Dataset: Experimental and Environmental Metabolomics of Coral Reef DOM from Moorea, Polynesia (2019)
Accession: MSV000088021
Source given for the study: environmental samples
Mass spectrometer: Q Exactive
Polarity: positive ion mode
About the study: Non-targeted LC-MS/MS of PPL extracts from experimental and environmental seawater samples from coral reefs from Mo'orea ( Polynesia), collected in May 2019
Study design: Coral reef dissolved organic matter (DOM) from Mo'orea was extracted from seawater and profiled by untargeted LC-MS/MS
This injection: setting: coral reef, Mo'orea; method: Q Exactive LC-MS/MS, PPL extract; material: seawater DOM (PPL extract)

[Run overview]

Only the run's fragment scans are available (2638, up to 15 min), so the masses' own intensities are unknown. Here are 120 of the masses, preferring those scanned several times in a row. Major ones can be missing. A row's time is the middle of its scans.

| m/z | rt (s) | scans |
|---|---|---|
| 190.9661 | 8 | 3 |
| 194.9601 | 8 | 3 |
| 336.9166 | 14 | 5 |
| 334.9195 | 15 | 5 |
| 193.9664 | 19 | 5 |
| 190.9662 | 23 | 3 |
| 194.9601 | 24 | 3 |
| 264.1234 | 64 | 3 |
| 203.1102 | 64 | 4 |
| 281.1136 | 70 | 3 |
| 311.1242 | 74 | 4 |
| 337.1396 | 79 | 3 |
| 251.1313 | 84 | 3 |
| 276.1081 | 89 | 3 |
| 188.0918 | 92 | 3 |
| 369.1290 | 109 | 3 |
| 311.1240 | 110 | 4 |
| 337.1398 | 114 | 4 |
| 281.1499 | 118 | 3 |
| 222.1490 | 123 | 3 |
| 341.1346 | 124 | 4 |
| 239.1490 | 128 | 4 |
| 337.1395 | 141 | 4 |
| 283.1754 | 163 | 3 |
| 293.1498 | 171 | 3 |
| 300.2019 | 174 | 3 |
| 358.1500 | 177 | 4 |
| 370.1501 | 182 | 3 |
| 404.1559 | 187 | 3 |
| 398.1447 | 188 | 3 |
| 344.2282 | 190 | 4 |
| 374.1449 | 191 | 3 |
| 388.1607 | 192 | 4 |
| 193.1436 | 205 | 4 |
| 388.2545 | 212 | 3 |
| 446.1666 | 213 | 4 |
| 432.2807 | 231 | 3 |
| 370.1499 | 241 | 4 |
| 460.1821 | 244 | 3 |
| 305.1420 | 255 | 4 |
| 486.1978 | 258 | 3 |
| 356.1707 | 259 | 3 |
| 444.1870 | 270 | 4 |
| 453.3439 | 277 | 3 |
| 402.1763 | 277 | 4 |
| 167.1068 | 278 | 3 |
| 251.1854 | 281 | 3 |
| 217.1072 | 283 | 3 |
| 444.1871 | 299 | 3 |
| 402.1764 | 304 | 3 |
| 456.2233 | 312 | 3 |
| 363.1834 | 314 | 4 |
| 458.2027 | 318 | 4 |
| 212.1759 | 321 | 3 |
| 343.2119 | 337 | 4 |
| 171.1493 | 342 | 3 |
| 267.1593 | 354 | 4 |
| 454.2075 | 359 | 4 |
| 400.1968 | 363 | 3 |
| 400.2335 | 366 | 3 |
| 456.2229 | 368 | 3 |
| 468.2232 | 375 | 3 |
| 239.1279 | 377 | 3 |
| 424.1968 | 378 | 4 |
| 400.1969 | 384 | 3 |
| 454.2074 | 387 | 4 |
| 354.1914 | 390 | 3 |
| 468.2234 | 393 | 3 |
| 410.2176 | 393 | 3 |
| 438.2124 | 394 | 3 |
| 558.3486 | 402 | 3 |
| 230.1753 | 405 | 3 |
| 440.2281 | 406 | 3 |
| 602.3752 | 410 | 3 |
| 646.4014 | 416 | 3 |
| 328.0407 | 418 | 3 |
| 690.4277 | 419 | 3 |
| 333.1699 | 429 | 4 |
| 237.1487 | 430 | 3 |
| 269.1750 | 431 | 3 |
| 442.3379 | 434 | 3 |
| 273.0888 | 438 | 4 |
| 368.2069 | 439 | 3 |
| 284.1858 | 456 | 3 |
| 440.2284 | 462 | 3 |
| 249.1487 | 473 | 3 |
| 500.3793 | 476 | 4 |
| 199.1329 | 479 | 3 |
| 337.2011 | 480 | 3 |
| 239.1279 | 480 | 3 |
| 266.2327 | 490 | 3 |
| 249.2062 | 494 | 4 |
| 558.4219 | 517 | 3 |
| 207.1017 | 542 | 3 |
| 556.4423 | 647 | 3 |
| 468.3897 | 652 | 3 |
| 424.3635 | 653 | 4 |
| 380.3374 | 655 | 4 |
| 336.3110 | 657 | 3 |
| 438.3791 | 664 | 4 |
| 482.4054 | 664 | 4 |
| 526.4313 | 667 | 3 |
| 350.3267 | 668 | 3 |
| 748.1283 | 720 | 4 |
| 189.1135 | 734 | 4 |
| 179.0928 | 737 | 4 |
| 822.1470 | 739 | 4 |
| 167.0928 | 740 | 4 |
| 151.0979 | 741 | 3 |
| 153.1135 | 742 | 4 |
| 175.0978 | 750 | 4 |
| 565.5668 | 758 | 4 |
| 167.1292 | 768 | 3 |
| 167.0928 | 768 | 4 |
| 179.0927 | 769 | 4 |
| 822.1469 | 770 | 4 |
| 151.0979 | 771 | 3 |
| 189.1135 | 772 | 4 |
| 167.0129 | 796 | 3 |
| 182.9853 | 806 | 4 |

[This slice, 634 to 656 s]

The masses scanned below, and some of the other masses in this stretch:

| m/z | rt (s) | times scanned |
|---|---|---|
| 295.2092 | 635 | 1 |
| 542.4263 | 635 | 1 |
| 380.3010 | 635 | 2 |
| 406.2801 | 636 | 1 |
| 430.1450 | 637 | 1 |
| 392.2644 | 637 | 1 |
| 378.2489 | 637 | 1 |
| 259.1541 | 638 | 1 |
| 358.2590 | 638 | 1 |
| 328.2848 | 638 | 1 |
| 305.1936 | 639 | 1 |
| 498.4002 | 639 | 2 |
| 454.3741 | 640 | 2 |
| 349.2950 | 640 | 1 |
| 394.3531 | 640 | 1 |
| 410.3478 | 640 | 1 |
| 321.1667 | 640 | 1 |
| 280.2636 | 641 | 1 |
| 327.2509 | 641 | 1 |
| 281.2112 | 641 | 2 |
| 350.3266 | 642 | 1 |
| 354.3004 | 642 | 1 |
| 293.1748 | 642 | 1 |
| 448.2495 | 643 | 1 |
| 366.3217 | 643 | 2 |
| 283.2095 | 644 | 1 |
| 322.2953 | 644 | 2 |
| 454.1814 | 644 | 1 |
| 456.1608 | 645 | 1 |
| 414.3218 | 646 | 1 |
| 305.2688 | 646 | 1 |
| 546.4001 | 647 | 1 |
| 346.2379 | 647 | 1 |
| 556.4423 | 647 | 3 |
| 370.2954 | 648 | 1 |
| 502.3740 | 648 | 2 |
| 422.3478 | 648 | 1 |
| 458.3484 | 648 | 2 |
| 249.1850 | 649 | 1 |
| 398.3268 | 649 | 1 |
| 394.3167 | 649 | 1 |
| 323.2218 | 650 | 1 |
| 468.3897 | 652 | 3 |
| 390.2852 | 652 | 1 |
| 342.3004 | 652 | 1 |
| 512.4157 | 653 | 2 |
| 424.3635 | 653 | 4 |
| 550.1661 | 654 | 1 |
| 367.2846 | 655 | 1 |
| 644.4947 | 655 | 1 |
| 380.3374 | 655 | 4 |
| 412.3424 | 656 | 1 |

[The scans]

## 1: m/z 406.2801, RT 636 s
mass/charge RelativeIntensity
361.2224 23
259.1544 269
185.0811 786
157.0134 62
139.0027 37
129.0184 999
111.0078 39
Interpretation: Ion C20H40NO7+, likely [M+NH4]+ of C20H36O7; structure open. Likely class: Carboxylic acids and derivatives.
Structure candidates for C20H36O7 [M+NH4]+, most likely first:
  CCCCCCOC(=O)C(O)(CC(=O)OCCCC)CC(=O)OCCCC 0.28
  CCCCCCOC(=O)CC(O)(CC(=O)OCCCC)C(=O)OCCCC (in silico) 0.15
  tributyl 2-ethoxypropane-1,2,3-tricarboxylate, CCCCOC(=O)CC(CC(=O)OCCCC)(OCC)C(=O)OCCCC 0.04
  other 0.53
Annotated peaks:
  m/z 259.1544 C13H23O5+
  m/z 185.0811 C9H13O4+
  m/z 157.0134 C6H5O5+
  m/z 129.0184 C5H5O4+

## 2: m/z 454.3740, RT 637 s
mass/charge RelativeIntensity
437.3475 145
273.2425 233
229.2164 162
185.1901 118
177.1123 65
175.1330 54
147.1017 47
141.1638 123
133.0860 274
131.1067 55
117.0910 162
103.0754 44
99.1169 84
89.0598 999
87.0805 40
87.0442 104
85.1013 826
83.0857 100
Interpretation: Tentatively CCCCCCCCCCCOCCOCCOCCOCCOCCOCCO or a related isomer (C23H48O7, [M+NH4]+). Likely class: Organooxygen compounds.
Annotated peaks:
  m/z 437.3475 C23H49O7+ loss of NH3
  m/z 229.2164 C14H29O2+
  m/z 185.1901 C12H25O+
  m/z 177.1123 C8H17O4+
  m/z 175.1330 C9H19O3+
  m/z 147.1017 C7H15O3+
  m/z 141.1638 C10H21+
  m/z 133.0860 C6H13O3+
  m/z 131.1067 C7H15O2+
  m/z 117.0910 C6H13O2+
  m/z 103.0754 C5H11O2+
  m/z 99.1169 C7H15+
  m/z 89.0598 C4H9O2+
  m/z 87.0805 C5H11O+
  m/z 87.0442 C4H7O2+
  m/z 85.1013 C6H13+
  m/z 83.0857 C6H11+

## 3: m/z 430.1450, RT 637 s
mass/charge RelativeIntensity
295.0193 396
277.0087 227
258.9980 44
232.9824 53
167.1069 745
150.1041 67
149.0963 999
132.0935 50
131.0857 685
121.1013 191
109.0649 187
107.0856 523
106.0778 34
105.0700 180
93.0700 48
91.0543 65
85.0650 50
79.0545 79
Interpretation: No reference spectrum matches. Candidate ion formulas, none certain: C29H20NO3+ 0.08. Small ions: 167.1069 C10H15O2+, 149.0963 C10H13O+, 131.0857 C10H11+, 121.1013 C9H13+, 109.0649 C7H9O+, 107.0856 C8H11+, 105.0700 C8H9+, 91.0543 C7H7+, 79.0545 C6H7+.

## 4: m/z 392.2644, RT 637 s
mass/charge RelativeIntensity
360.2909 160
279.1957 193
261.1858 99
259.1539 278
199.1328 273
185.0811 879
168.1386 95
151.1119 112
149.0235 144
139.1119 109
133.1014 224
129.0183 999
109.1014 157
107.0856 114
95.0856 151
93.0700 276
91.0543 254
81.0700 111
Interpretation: Tentative composition C19H38NO7+.
Annotated peaks:
  m/z 279.1957 C17H27O3+
  m/z 261.1858 C17H25O2+
  m/z 259.1539 C13H23O5+
  m/z 199.1328 C11H19O3+
  m/z 185.0811 C9H13O4+
  m/z 168.1386 C10H18NO+
  m/z 151.1119 C10H15O+
  m/z 149.0235 C8H5O3+
  m/z 139.1119 C9H15O+
  m/z 133.1014 C10H13+
  m/z 129.0183 C5H5O4+
  m/z 109.1014 C8H13+
  m/z 107.0856 C8H11+
  m/z 95.0856 C7H11+
  m/z 93.0700 C7H9+
  m/z 91.0543 C7H7+
  m/z 81.0700 C6H9+

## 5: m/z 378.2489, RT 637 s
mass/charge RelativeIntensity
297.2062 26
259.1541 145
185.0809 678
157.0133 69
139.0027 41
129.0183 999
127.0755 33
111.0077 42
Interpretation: Level 2: Tributyl citrate | C18H32O7 | [M+NH4]+ | CCCCOC(=O)CC(O)(CC(=O)OCCCC)C(=O)OCCCC. Belongs to Organic acids and derivatives / Carboxylic acids and derivatives.
Annotated peaks:
  m/z 259.1541 C13H23O5+
  m/z 185.0809 C9H13O4+
  m/z 157.0133 C6H5O5+
  m/z 129.0183 C5H5O4+
  m/z 111.0077 C5H3O3+

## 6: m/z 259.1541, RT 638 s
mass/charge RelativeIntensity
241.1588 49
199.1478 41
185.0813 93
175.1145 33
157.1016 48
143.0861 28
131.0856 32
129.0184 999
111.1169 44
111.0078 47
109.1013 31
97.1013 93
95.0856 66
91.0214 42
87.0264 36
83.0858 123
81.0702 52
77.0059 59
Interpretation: Ion C13H23O5+, likely [M+H]+ of C13H22O5; structure open.
Structure candidates for C13H22O5 [M+H]+, most likely first:
  dibutyl 2-acetylpropanedioate, CCCCOC(=O)C(C(C)=O)C(=O)OCCCC 0.10
  dibutyl 3-oxopentanedioate, CCCCOC(=O)CC(=O)CC(=O)OCCCC 0.04
  other 0.86
Annotated peaks:
  m/z 185.0813 C9H13O4+ loss of C4H10O
  m/z 157.1016 C12H13+
  m/z 129.0184 C5H5O4+
  m/z 111.1169 C8H15+
  m/z 111.0078 C5H3O3+
  m/z 97.1013 C7H13+
  m/z 95.0856 C7H11+
  m/z 83.0858 C6H11+
  m/z 81.0702 C6H9+

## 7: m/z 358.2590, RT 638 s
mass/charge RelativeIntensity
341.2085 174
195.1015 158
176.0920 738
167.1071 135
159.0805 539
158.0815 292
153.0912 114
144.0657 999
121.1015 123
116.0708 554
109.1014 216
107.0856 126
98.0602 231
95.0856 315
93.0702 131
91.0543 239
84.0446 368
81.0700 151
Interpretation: Tentatively 5-methoxy-5-oxo-2-(tridecanoylamino)pentanoic acid, CCCCCCCCCCCCC(=O)NC(CCC(=O)OC)C(=O)O or a related isomer (C19H35NO5, [M+H]+). Likely class: Carboxylic acids and derivatives.
Annotated peaks:
  m/z 195.1015 C11H15O3+
  m/z 176.0920 C7H14NO4+
  m/z 167.1071 C10H15O2+
  m/z 159.0805 C11H11O+
  m/z 158.0815 C7H12NO3+
  m/z 153.0912 C9H13O2+
  m/z 144.0657 C6H10NO3+
  m/z 121.1015 C9H13+
  m/z 116.0708 C5H10NO2+
  m/z 109.1014 C8H13+
  m/z 107.0856 C8H11+
  m/z 98.0602 C5H8NO+
  m/z 95.0856 C7H11+
  m/z 93.0702 C7H9+
  m/z 91.0543 C7H7+
  m/z 84.0446 C4H6NO+
  m/z 81.0700 C6H9+

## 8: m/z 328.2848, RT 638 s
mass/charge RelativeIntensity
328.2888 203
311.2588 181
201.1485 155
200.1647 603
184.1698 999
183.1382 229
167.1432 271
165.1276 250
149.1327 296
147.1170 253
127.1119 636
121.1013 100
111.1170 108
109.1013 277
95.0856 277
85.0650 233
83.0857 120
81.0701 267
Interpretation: Composition C19H38NO3+; not identified further.
Annotated peaks:
  m/z 328.2888 C19H38NO3+ precursor
  m/z 311.2588 C19H35O3+ loss of NH3
  m/z 201.1485 C11H21O3+
  m/z 200.1647 C11H22NO2+
  m/z 184.1698 C11H22NO+
  m/z 183.1382 C11H19O2+
  m/z 167.1432 C11H19O+
  m/z 165.1276 C11H17O+
  m/z 149.1327 C11H17+
  m/z 147.1170 C11H15+
  m/z 127.1119 C8H15O+
  m/z 121.1013 C9H13+
  m/z 111.1170 C8H15+
  m/z 109.1013 C8H13+
  m/z 95.0856 C7H11+
  m/z 85.0650 C5H9O+
  m/z 83.0857 C6H11+
  m/z 81.0701 C6H9+

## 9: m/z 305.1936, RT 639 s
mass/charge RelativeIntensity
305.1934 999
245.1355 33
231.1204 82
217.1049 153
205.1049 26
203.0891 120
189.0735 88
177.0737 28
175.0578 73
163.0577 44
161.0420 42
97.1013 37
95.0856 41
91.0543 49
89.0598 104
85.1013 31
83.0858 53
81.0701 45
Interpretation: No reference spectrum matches. No formula scored well. Small ions: 97.1013 C7H13+, 95.0856 C7H11+, 91.0543 C7H7+, 89.0598 C4H9O2+, 85.1013 C6H13+, 83.0858 C6H11+, 81.0701 C6H9+. Possible markers: 91.0543 (benzyl or tropylium), 89.0598 (polyethylene glycol unit).

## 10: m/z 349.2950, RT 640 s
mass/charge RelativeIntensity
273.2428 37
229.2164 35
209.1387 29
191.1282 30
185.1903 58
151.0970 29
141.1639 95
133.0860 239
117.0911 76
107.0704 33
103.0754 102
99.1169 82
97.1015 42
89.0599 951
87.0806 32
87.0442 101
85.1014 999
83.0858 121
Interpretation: Ion C19H41O5+, likely [M+H]+ of C19H40O5; structure open. Likely class: Organooxygen compounds.
Structure candidates for C19H40O5 [M+H]+, most likely first:
  CCCCCCCCCCOCCOCCOCCOCC(C)O (in silico) 0.08
  CCCCCCCCCCOCC(C)OCCOCCOCCO (in silico) 0.03
  CCCCCCCCCCOCCOCCOCCOCCCO (in silico) 0.03
  other 0.86
Annotated peaks:
  m/z 185.1903 C12H25O+
  m/z 141.1639 C10H21+
  m/z 117.0911 C6H13O2+
  m/z 103.0754 C5H11O2+
  m/z 99.1169 C7H15+
  m/z 97.1015 C7H13+
  m/z 87.0442 C4H7O2+
  m/z 85.1014 C6H13+
  m/z 83.0858 C6H11+

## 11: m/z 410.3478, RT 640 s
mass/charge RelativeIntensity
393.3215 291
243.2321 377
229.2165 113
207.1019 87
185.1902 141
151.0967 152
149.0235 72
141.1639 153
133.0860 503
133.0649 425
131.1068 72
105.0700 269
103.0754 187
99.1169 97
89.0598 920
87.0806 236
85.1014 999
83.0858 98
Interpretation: Ion C21H48NO6+, likely [M+NH4]+ of C21H44O6; structure open. Likely class: Organooxygen compounds.
Structure candidates for C21H44O6 [M+NH4]+, most likely first:
  2-[2-[2-[2-(2-undecoxyethoxy)ethoxy]ethoxy]ethoxy]ethanol, CCCCCCCCCCCOCCOCCOCCOCCOCCO 0.17
  other 0.83
Annotated peaks:
  m/z 393.3215 C21H45O6+ loss of NH3
  m/z 185.1902 C12H25O+
  m/z 151.0967 C6H15O4+
  m/z 141.1639 C10H21+
  m/z 133.0649 C9H9O+
  m/z 131.1068 C7H15O2+
  m/z 105.0700 C8H9+
  m/z 103.0754 C5H11O2+
  m/z 99.1169 C7H15+
  m/z 87.0806 C5H11O+
  m/z 85.1014 C6H13+
  m/z 83.0858 C6H11+

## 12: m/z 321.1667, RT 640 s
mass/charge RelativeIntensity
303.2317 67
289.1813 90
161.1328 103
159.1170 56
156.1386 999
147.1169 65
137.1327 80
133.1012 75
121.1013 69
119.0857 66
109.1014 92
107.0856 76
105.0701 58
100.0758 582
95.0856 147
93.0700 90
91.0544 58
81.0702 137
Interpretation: Tentative composition C16H26NaO5+. This ion alone may not settle the call. Some main peaks are unassigned, so the spectrum may be mixed.

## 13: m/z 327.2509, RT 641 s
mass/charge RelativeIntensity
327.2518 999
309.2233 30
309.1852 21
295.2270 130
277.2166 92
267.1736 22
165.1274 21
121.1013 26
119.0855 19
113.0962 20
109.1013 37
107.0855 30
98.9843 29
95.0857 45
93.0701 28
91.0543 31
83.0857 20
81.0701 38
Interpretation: Ion C17H36NaO4+, likely [M+Na]+ of C17H36O4; structure open. Likely class: Organooxygen compounds. This ion alone may not settle the call.
Annotated peaks:
  m/z 327.2518 C17H36NaO4+ precursor
  m/z 165.1274 C11H17O+
  m/z 121.1013 C9H13+
  m/z 119.0855 C9H11+
  m/z 113.0962 C7H13O+
  m/z 109.1013 C8H13+
  m/z 107.0855 C8H11+
  m/z 95.0857 C7H11+
  m/z 93.0701 C7H9+
  m/z 91.0543 C7H7+
  m/z 83.0857 C6H11+
  m/z 81.0701 C6H9+

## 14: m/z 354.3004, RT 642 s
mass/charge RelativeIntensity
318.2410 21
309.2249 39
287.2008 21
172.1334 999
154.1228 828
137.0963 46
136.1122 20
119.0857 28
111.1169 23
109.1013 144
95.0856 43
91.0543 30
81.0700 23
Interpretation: Tentatively 2-[1-[(dodecanoylamino)methyl]cyclohexyl]acetic acid, CCCCCCCCCCCC(=O)NCC1(CC(=O)O)CCCCC1 or a related isomer (C21H39NO3, [M+H]+).
Annotated peaks:
  m/z 172.1334 C9H18NO2+
  m/z 154.1228 C9H16NO+
  m/z 137.0963 C9H13O+
  m/z 109.1013 C8H13+
  m/z 95.0856 C7H11+

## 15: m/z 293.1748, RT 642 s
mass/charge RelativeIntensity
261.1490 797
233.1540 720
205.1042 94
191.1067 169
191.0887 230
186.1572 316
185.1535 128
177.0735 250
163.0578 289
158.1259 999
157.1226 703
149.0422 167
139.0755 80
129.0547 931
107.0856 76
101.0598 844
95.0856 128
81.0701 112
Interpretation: Tentative composition C17H25O4+. This scan alone may not settle the call.
Annotated peaks:
  m/z 261.1490 C16H21O3+ loss of CH4O
  m/z 233.1540 C15H21O2+ loss of C2H4O2
  m/z 191.1067 C12H15O2+
  m/z 185.1535 C11H21O2+
  m/z 157.1226 C9H17O2+
  m/z 139.0755 C8H11O2+
  m/z 129.0547 C6H9O3+
  m/z 107.0856 C8H11+
  m/z 101.0598 C5H9O2+
  m/z 95.0856 C7H11+
  m/z 81.0701 C6H9+

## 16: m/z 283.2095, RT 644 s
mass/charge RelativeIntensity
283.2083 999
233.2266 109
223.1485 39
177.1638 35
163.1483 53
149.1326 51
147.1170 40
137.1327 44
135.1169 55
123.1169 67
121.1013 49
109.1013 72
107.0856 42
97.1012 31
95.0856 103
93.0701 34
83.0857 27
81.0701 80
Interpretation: Tentative composition C17H31OS+.
Annotated peaks:
  m/z 283.2083 C17H31OS+ precursor
  m/z 233.2266 C17H29+ loss of H2OS
  m/z 177.1638 C13H21+
  m/z 163.1483 C12H19+
  m/z 149.1326 C11H17+
  m/z 147.1170 C11H15+
  m/z 137.1327 C10H17+
  m/z 135.1169 C10H15+
  m/z 123.1169 C9H15+
  m/z 121.1013 C9H13+
  m/z 109.1013 C8H13+
  m/z 107.0856 C8H11+
  m/z 97.1012 C7H13+
  m/z 95.0856 C7H11+
  m/z 93.0701 C7H9+
  m/z 83.0857 C6H11+
  m/z 81.0701 C6H9+

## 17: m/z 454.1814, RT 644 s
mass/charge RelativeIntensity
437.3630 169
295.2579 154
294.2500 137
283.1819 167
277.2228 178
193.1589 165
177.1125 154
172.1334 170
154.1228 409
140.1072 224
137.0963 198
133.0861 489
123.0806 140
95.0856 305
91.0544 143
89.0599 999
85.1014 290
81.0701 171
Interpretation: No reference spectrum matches. No formula scored well. Small ions: 172.1334 C9H18NO2+, 154.1228 C9H16NO+, 140.1072 C8H14NO+, 137.0963 C9H13O+, 133.0861 C6H13O3+, 123.0806 C8H11O+, 95.0856 C7H11+, 91.0544 C7H7+, 89.0599 C4H9O2+, 85.1014 C6H13+, 81.0701 C6H9+. Possible markers: 133.0861 (polyethylene glycol unit), 89.0599 (polyethylene glycol unit).

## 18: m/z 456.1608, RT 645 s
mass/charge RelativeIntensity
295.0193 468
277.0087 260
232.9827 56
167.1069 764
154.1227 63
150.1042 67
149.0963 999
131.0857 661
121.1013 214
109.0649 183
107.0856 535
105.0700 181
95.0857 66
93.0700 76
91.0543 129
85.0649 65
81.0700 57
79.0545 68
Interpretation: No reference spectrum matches. Candidate ion formulas, none certain: C28H23FNO4+ 0.17; C19H26N3O10+ 0.15. Small ions: 167.1069 C10H15O2+, 154.1227 C9H16NO+, 149.0963 C10H13O+, 131.0857 C10H11+, 121.1013 C9H13+, 109.0649 C7H9O+, 107.0856 C8H11+, 105.0700 C8H9+, 95.0857 C7H11+, 93.0700 C7H9+, 91.0543 C7H7+, 85.0649 C5H9O+, 81.0700 C6H9+, 79.0545 C6H7+.

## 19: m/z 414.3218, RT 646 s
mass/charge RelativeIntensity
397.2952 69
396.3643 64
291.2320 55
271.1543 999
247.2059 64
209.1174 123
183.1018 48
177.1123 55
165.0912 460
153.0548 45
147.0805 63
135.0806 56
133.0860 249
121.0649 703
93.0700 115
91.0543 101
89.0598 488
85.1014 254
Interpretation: Ion C23H44NO5+, likely [M+NH4]+ of C23H40O5; structure open.
Annotated peaks:
  m/z 397.2952 C23H41O5+ loss of NH3
  m/z 271.1543 C14H23O5+
  m/z 209.1174 C12H17O3+
  m/z 183.1018 C10H15O3+
  m/z 165.0912 C10H13O2+
  m/z 153.0548 C8H9O3+
  m/z 147.0805 C10H11O+
  m/z 135.0806 C9H11O+
  m/z 121.0649 C8H9O+
  m/z 93.0700 C7H9+
  m/z 91.0543 C7H7+
  m/z 85.1014 C6H13+

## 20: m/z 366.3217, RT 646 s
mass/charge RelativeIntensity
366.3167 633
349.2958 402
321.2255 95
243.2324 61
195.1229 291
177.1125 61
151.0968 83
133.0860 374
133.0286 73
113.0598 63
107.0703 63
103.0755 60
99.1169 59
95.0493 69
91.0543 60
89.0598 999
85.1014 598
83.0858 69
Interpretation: Comes out with scan 10, and together they fit one molecule, C19H40O5, as [M+H]+ there and [M+NH4]+ here. Without that clue: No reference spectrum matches. No formula scored well. Precursor loses NH3 to 349.2958. Small ions: 151.0968 C6H15O4+, 133.0860 C6H13O3+, 113.0598 C6H9O2+, 107.0703 C4H11O3+, 103.0755 C5H11O2+, 99.1169 C7H15+, 95.0493 C6H7O+, 91.0543 C7H7+, 89.0598 C4H9O2+, 85.1014 C6H13+, 83.0858 C6H11+. Possible markers: 133.0860 (polyethylene glycol unit), 89.0598 (polyethylene glycol unit).

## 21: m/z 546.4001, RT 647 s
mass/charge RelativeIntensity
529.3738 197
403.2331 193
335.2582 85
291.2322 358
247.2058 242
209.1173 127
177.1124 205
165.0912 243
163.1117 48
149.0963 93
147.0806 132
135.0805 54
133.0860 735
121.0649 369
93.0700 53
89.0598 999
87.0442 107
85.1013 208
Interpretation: Tentatively CCCCCCCCCc1ccc(OCCOCCOCCOCCOCCOCCOCCO)cc1 or a related isomer (C29H52O8, [M+NH4]+). Likely class: Benzene and substituted derivatives.
Structure candidates for C29H52O8 [M+NH4]+, most likely first:
  CCCCCCCCCc1ccc(OCCOCCOCCOCCOCCOCCOCCO)cc1 0.22
  CCCCCCC(C)(C)c1ccc(OCCOCCOCCOCCOCCOCCOCCO)cc1 0.18
  other 0.60
Annotated peaks:
  m/z 529.3738 C29H53O8+ loss of NH3
  m/z 403.2331 C20H35O8+
  m/z 291.2322 C19H31O2+
  m/z 247.2058 C17H27O+
  m/z 209.1173 C12H17O3+
  m/z 165.0912 C10H13O2+
  m/z 163.1117 C11H15O+
  m/z 149.0963 C10H13O+
  m/z 147.0806 C10H11O+
  m/z 135.0805 C9H11O+
  m/z 121.0649 C8H9O+
  m/z 93.0700 C7H9+
  m/z 87.0442 C4H7O2+
  m/z 85.1013 C6H13+

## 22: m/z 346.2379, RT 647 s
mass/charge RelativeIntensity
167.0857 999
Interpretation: Ion C21H32NO3+, likely [M+NH4]+ of C21H28O3; structure open.
Annotated peaks:
  m/z 167.0857 C13H11+

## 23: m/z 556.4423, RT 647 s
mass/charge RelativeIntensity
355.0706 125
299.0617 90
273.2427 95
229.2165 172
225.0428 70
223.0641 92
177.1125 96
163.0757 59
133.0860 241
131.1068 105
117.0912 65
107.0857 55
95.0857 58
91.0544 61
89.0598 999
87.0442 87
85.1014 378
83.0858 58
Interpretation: Tentatively Octaethylene glycol monododecyl ether, CCCCCCCCCCCCOCCOCCOCCOCCOCCOCCOCCOCCO or a related isomer (C28H58O9, [M+NH4]+). Likely class: Organooxygen compounds.
Annotated peaks:
  m/z 273.2427 C16H33O3+
  m/z 229.2165 C14H29O2+
  m/z 177.1125 C8H17O4+
  m/z 163.0757 C10H11O2+
  m/z 133.0860 C6H13O3+
  m/z 131.1068 C7H15O2+
  m/z 117.0912 C6H13O2+
  m/z 107.0857 C8H11+
  m/z 95.0857 C7H11+
  m/z 91.0544 C7H7+
  m/z 89.0598 C4H9O2+
  m/z 87.0442 C4H7O2+
  m/z 85.1014 C6H13+
  m/z 83.0858 C6H11+

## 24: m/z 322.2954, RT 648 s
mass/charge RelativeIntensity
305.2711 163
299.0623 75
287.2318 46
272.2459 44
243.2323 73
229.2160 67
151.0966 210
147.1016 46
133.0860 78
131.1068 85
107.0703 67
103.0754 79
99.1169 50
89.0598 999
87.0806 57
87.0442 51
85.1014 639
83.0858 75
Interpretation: Appears at about the same time as scan 13, and the two masses fit one molecule, C17H36O4, as [M+Na]+ there and [M+NH4]+ here. Tentatively 2-[2-(2-undecoxyethoxy)ethoxy]ethanol, CCCCCCCCCCCOCCOCCOCCO or a related isomer (C17H36O4, [M+NH4]+). Likely class: Organooxygen compounds.
Structure candidates for C17H36O4 [M+NH4]+, most likely first:
  2-[2-(2-undecoxyethoxy)ethoxy]ethanol, CCCCCCCCCCCOCCOCCOCCO 0.22
  2-[2-[2-(4-methyldecoxy)ethoxy]ethoxy]ethanol, CCCCCCC(C)CCCOCCOCCOCCO 0.04
  other 0.74
Annotated peaks:
  m/z 243.2323 C15H31O2+
  m/z 229.2160 C14H29O2+
  m/z 151.0966 C6H15O4+
  m/z 147.1016 C7H15O3+
  m/z 131.1068 C7H15O2+
  m/z 107.0703 C4H11O3+
  m/z 103.0754 C5H11O2+
  m/z 99.1169 C7H15+
  m/z 87.0806 C5H11O+
  m/z 87.0442 C4H7O2+
  m/z 85.1014 C6H13+
  m/z 83.0858 C6H11+

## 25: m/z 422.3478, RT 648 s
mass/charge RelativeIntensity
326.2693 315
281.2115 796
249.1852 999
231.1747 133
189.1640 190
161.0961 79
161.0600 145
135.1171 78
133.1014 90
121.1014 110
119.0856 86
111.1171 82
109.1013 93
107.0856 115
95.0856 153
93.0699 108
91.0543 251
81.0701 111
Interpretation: Tentative composition C22H48NO6+. This scan alone may not settle the call.

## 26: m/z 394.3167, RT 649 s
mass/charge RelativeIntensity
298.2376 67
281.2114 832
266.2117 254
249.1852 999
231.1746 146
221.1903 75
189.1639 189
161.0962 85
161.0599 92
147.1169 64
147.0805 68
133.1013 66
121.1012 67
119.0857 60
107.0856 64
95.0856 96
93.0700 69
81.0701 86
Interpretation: Tentative composition C20H44NO6+. This scan alone may not settle the call. Some main peaks are unassigned, so the spectrum may be mixed.

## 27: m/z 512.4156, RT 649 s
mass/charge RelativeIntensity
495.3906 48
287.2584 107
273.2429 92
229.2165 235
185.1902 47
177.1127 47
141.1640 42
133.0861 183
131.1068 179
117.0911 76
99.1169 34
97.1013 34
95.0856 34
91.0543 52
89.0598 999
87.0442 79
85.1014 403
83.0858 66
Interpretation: Tentatively Dodecylheptaglycol, CCCCCCCCCCCCOCCOCCOCCOCCOCCOCCOCCO or a related isomer (C26H54O8, [M+NH4]+). Likely class: Organooxygen compounds.
Annotated peaks:
  m/z 495.3906 C26H55O8+ loss of NH3
  m/z 273.2429 C16H33O3+
  m/z 229.2165 C14H29O2+
  m/z 185.1902 C12H25O+
  m/z 177.1127 C8H17O4+
  m/z 141.1640 C10H21+
  m/z 133.0861 C6H13O3+
  m/z 131.1068 C7H15O2+
  m/z 117.0911 C6H13O2+
  m/z 91.0543 C7H7+
  m/z 89.0598 C4H9O2+
  m/z 87.0442 C4H7O2+
  m/z 85.1014 C6H13+
  m/z 83.0858 C6H11+

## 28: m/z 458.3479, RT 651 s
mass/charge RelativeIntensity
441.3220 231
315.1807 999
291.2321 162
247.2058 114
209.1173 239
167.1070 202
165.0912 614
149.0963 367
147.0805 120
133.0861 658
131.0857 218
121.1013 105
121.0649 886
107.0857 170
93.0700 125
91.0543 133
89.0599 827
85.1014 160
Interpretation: Ion C25H48NO6+, likely [M+NH4]+ of C25H44O6; structure open. Likely class: Benzene and substituted derivatives.
Structure candidates for C25H44O6 [M+NH4]+, most likely first:
  CCCCCCC(C)(C)c1ccc(OCCOCCOCCOCCOCCO)cc1 0.28
  CCCCCCCCCc1ccc(OCCOCCOCCOCCOCCO)cc1 0.14
  other 0.58
Annotated peaks:
  m/z 441.3220 C25H45O6+ loss of NH3
  m/z 315.1807 C16H27O6+
  m/z 247.2058 C17H27O+
  m/z 209.1173 C12H17O3+
  m/z 167.1070 C10H15O2+
  m/z 165.0912 C10H13O2+
  m/z 149.0963 C10H13O+
  m/z 147.0805 C10H11O+
  m/z 131.0857 C10H11+
  m/z 121.1013 C9H13+
  m/z 121.0649 C8H9O+
  m/z 107.0857 C8H11+
  m/z 93.0700 C7H9+
  m/z 91.0543 C7H7+
  m/z 85.1014 C6H13+

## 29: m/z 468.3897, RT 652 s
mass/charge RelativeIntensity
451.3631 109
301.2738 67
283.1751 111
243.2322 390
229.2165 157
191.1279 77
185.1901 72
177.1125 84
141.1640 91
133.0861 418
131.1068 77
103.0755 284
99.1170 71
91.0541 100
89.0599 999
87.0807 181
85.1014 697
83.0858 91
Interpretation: Tentatively Hexaethylene glycol monododecyl ether, CCCCCCCCCCCCOCCOCCOCCOCCOCCOCCO or a related isomer (C24H50O7, [M+NH4]+). Likely class: Organooxygen compounds.
Annotated peaks:
  m/z 451.3631 C24H51O7+ loss of NH3
  m/z 283.1751 C12H27O7+
  m/z 243.2322 C15H31O2+
  m/z 229.2165 C14H29O2+
  m/z 191.1279 C9H19O4+
  m/z 185.1901 C12H25O+
  m/z 141.1640 C10H21+
  m/z 131.1068 C7H15O2+
  m/z 103.0755 C5H11O2+
  m/z 99.1170 C7H15+
  m/z 91.0541 C7H7+
  m/z 87.0807 C5H11O+
  m/z 85.1014 C6H13+
  m/z 83.0858 C6H11+

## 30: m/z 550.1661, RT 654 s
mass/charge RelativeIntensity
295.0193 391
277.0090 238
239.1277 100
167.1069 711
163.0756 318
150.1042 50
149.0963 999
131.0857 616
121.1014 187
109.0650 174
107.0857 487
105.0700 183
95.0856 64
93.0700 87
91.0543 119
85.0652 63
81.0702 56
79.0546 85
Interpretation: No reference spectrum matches. No formula scored well. Small ions: 167.1069 C10H15O2+, 149.0963 C10H13O+, 131.0857 C10H11+, 121.1014 C9H13+, 109.0650 C7H9O+, 107.0857 C8H11+, 105.0700 C8H9+, 95.0856 C7H11+, 93.0700 C7H9+, 91.0543 C7H7+, 85.0652 C5H9O+, 81.0702 C6H9+, 79.0546 C6H7+.

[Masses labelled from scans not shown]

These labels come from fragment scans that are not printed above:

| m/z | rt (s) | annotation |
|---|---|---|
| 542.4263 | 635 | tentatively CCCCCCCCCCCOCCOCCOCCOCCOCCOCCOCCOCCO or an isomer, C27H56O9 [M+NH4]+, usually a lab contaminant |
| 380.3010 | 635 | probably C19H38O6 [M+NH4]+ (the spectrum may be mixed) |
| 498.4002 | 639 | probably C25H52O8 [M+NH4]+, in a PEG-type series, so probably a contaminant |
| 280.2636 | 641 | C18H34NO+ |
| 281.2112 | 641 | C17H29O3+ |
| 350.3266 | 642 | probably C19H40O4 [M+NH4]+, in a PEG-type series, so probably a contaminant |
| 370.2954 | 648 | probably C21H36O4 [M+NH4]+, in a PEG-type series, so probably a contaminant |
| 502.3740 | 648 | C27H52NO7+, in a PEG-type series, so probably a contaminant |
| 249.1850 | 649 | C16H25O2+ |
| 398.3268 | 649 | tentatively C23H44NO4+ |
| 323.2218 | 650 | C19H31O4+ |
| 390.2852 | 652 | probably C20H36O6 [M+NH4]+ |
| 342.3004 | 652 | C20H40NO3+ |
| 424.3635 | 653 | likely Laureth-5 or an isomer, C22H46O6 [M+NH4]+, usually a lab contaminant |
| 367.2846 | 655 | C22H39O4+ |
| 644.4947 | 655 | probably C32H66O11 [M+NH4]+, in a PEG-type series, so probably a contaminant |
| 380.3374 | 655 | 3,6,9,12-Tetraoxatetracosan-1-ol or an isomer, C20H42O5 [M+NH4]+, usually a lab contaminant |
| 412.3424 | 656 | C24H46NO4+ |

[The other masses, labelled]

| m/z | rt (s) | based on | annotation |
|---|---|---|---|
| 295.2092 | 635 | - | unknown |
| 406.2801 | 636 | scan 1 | probably C20H36O7 [M+NH4]+ |
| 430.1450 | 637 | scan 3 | unknown |
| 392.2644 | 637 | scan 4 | tentatively C19H38NO7+ |
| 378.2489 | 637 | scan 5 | putatively Tributyl citrate, C18H32O7 [M+NH4]+, usually a lab contaminant |
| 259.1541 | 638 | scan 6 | probably C13H22O5 [M+H]+ |
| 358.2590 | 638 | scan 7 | tentatively 5-methoxy-5-oxo-2-(tridecanoylamino)pentanoic acid or an isomer, C19H35NO5 [M+H]+ |
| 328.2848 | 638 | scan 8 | C19H38NO3+ |
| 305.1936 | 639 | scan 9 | unknown |
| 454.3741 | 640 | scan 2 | tentatively CCCCCCCCCCCOCCOCCOCCOCCOCCOCCO or an isomer, C23H48O7 [M+NH4]+, usually a lab contaminant |
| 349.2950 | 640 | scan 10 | probably C19H40O5 [M+H]+ |
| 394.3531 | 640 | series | likely a PEG-type polymer or detergent, one of a series with steps of C2H4O |
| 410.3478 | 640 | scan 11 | probably C21H44O6 [M+NH4]+, in a PEG-type series, so probably a contaminant |
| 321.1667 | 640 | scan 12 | tentatively C16H26NaO5+ (the spectrum may be mixed) |
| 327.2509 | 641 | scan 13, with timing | probably [M+Na]+ of the molecule that gives 322.2953 (tentatively 2-[2-(2-undecoxyethoxy)ethoxy]ethanol or an isomer), usually a lab contaminant |
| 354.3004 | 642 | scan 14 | tentatively 2-[1-[(dodecanoylamino)methyl]cyclohexyl]acetic acid or an isomer, C21H39NO3 [M+H]+ |
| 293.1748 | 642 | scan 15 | tentatively C17H25O4+ |
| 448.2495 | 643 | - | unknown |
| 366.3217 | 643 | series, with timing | probably [M+NH4]+ of the molecule that gives 349.2950 (C19H40O5) |
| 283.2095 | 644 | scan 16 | tentatively C17H31OS+ |
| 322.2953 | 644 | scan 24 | tentatively 2-[2-(2-undecoxyethoxy)ethoxy]ethanol or an isomer, C17H36O4 [M+NH4]+, usually a lab contaminant |
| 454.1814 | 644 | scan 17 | unknown |
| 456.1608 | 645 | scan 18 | unknown |
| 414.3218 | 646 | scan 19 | probably C23H40O5 [M+NH4]+, in a PEG-type series, so probably a contaminant |
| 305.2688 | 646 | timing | probably [M+H]+ of the molecule that gives 322.2953 (tentatively 2-[2-(2-undecoxyethoxy)ethoxy]ethanol or an isomer), usually a lab contaminant |
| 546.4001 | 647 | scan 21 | tentatively CCCCCCCCCc1ccc(OCCOCCOCCOCCOCCOCCOCCO)cc1 or an isomer, C29H52O8 [M+NH4]+, usually a lab contaminant |
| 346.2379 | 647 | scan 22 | probably C21H28O3 [M+NH4]+ |
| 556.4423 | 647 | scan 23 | tentatively Octaethylene glycol monododecyl ether or an isomer, C28H58O9 [M+NH4]+, usually a lab contaminant |
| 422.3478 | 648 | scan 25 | tentatively C22H48NO6+ |
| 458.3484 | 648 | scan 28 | probably C25H44O6 [M+NH4]+, in a PEG-type series, so probably a contaminant |
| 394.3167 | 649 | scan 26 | tentatively C20H44NO6+ (the spectrum may be mixed) |
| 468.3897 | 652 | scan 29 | tentatively Hexaethylene glycol monododecyl ether or an isomer, C24H50O7 [M+NH4]+, usually a lab contaminant |
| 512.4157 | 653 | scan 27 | tentatively Dodecylheptaglycol or an isomer, C26H54O8 [M+NH4]+, usually a lab contaminant |
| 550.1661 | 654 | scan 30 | unknown |

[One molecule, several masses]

- At 640 s, 2 masses probably come from one molecule, C19H40O5: 349.2950 [M+H]+ and 366.3217 [M+NH4]+.
- At 644 s, 3 masses probably come from one molecule, tentatively 2-[2-(2-undecoxyethoxy)ethoxy]ethanol or an isomer (C17H36O4), usually a lab contaminant: 322.2953 [M+NH4]+, 305.2688 [M+H]+ and 327.2509 [M+Na]+.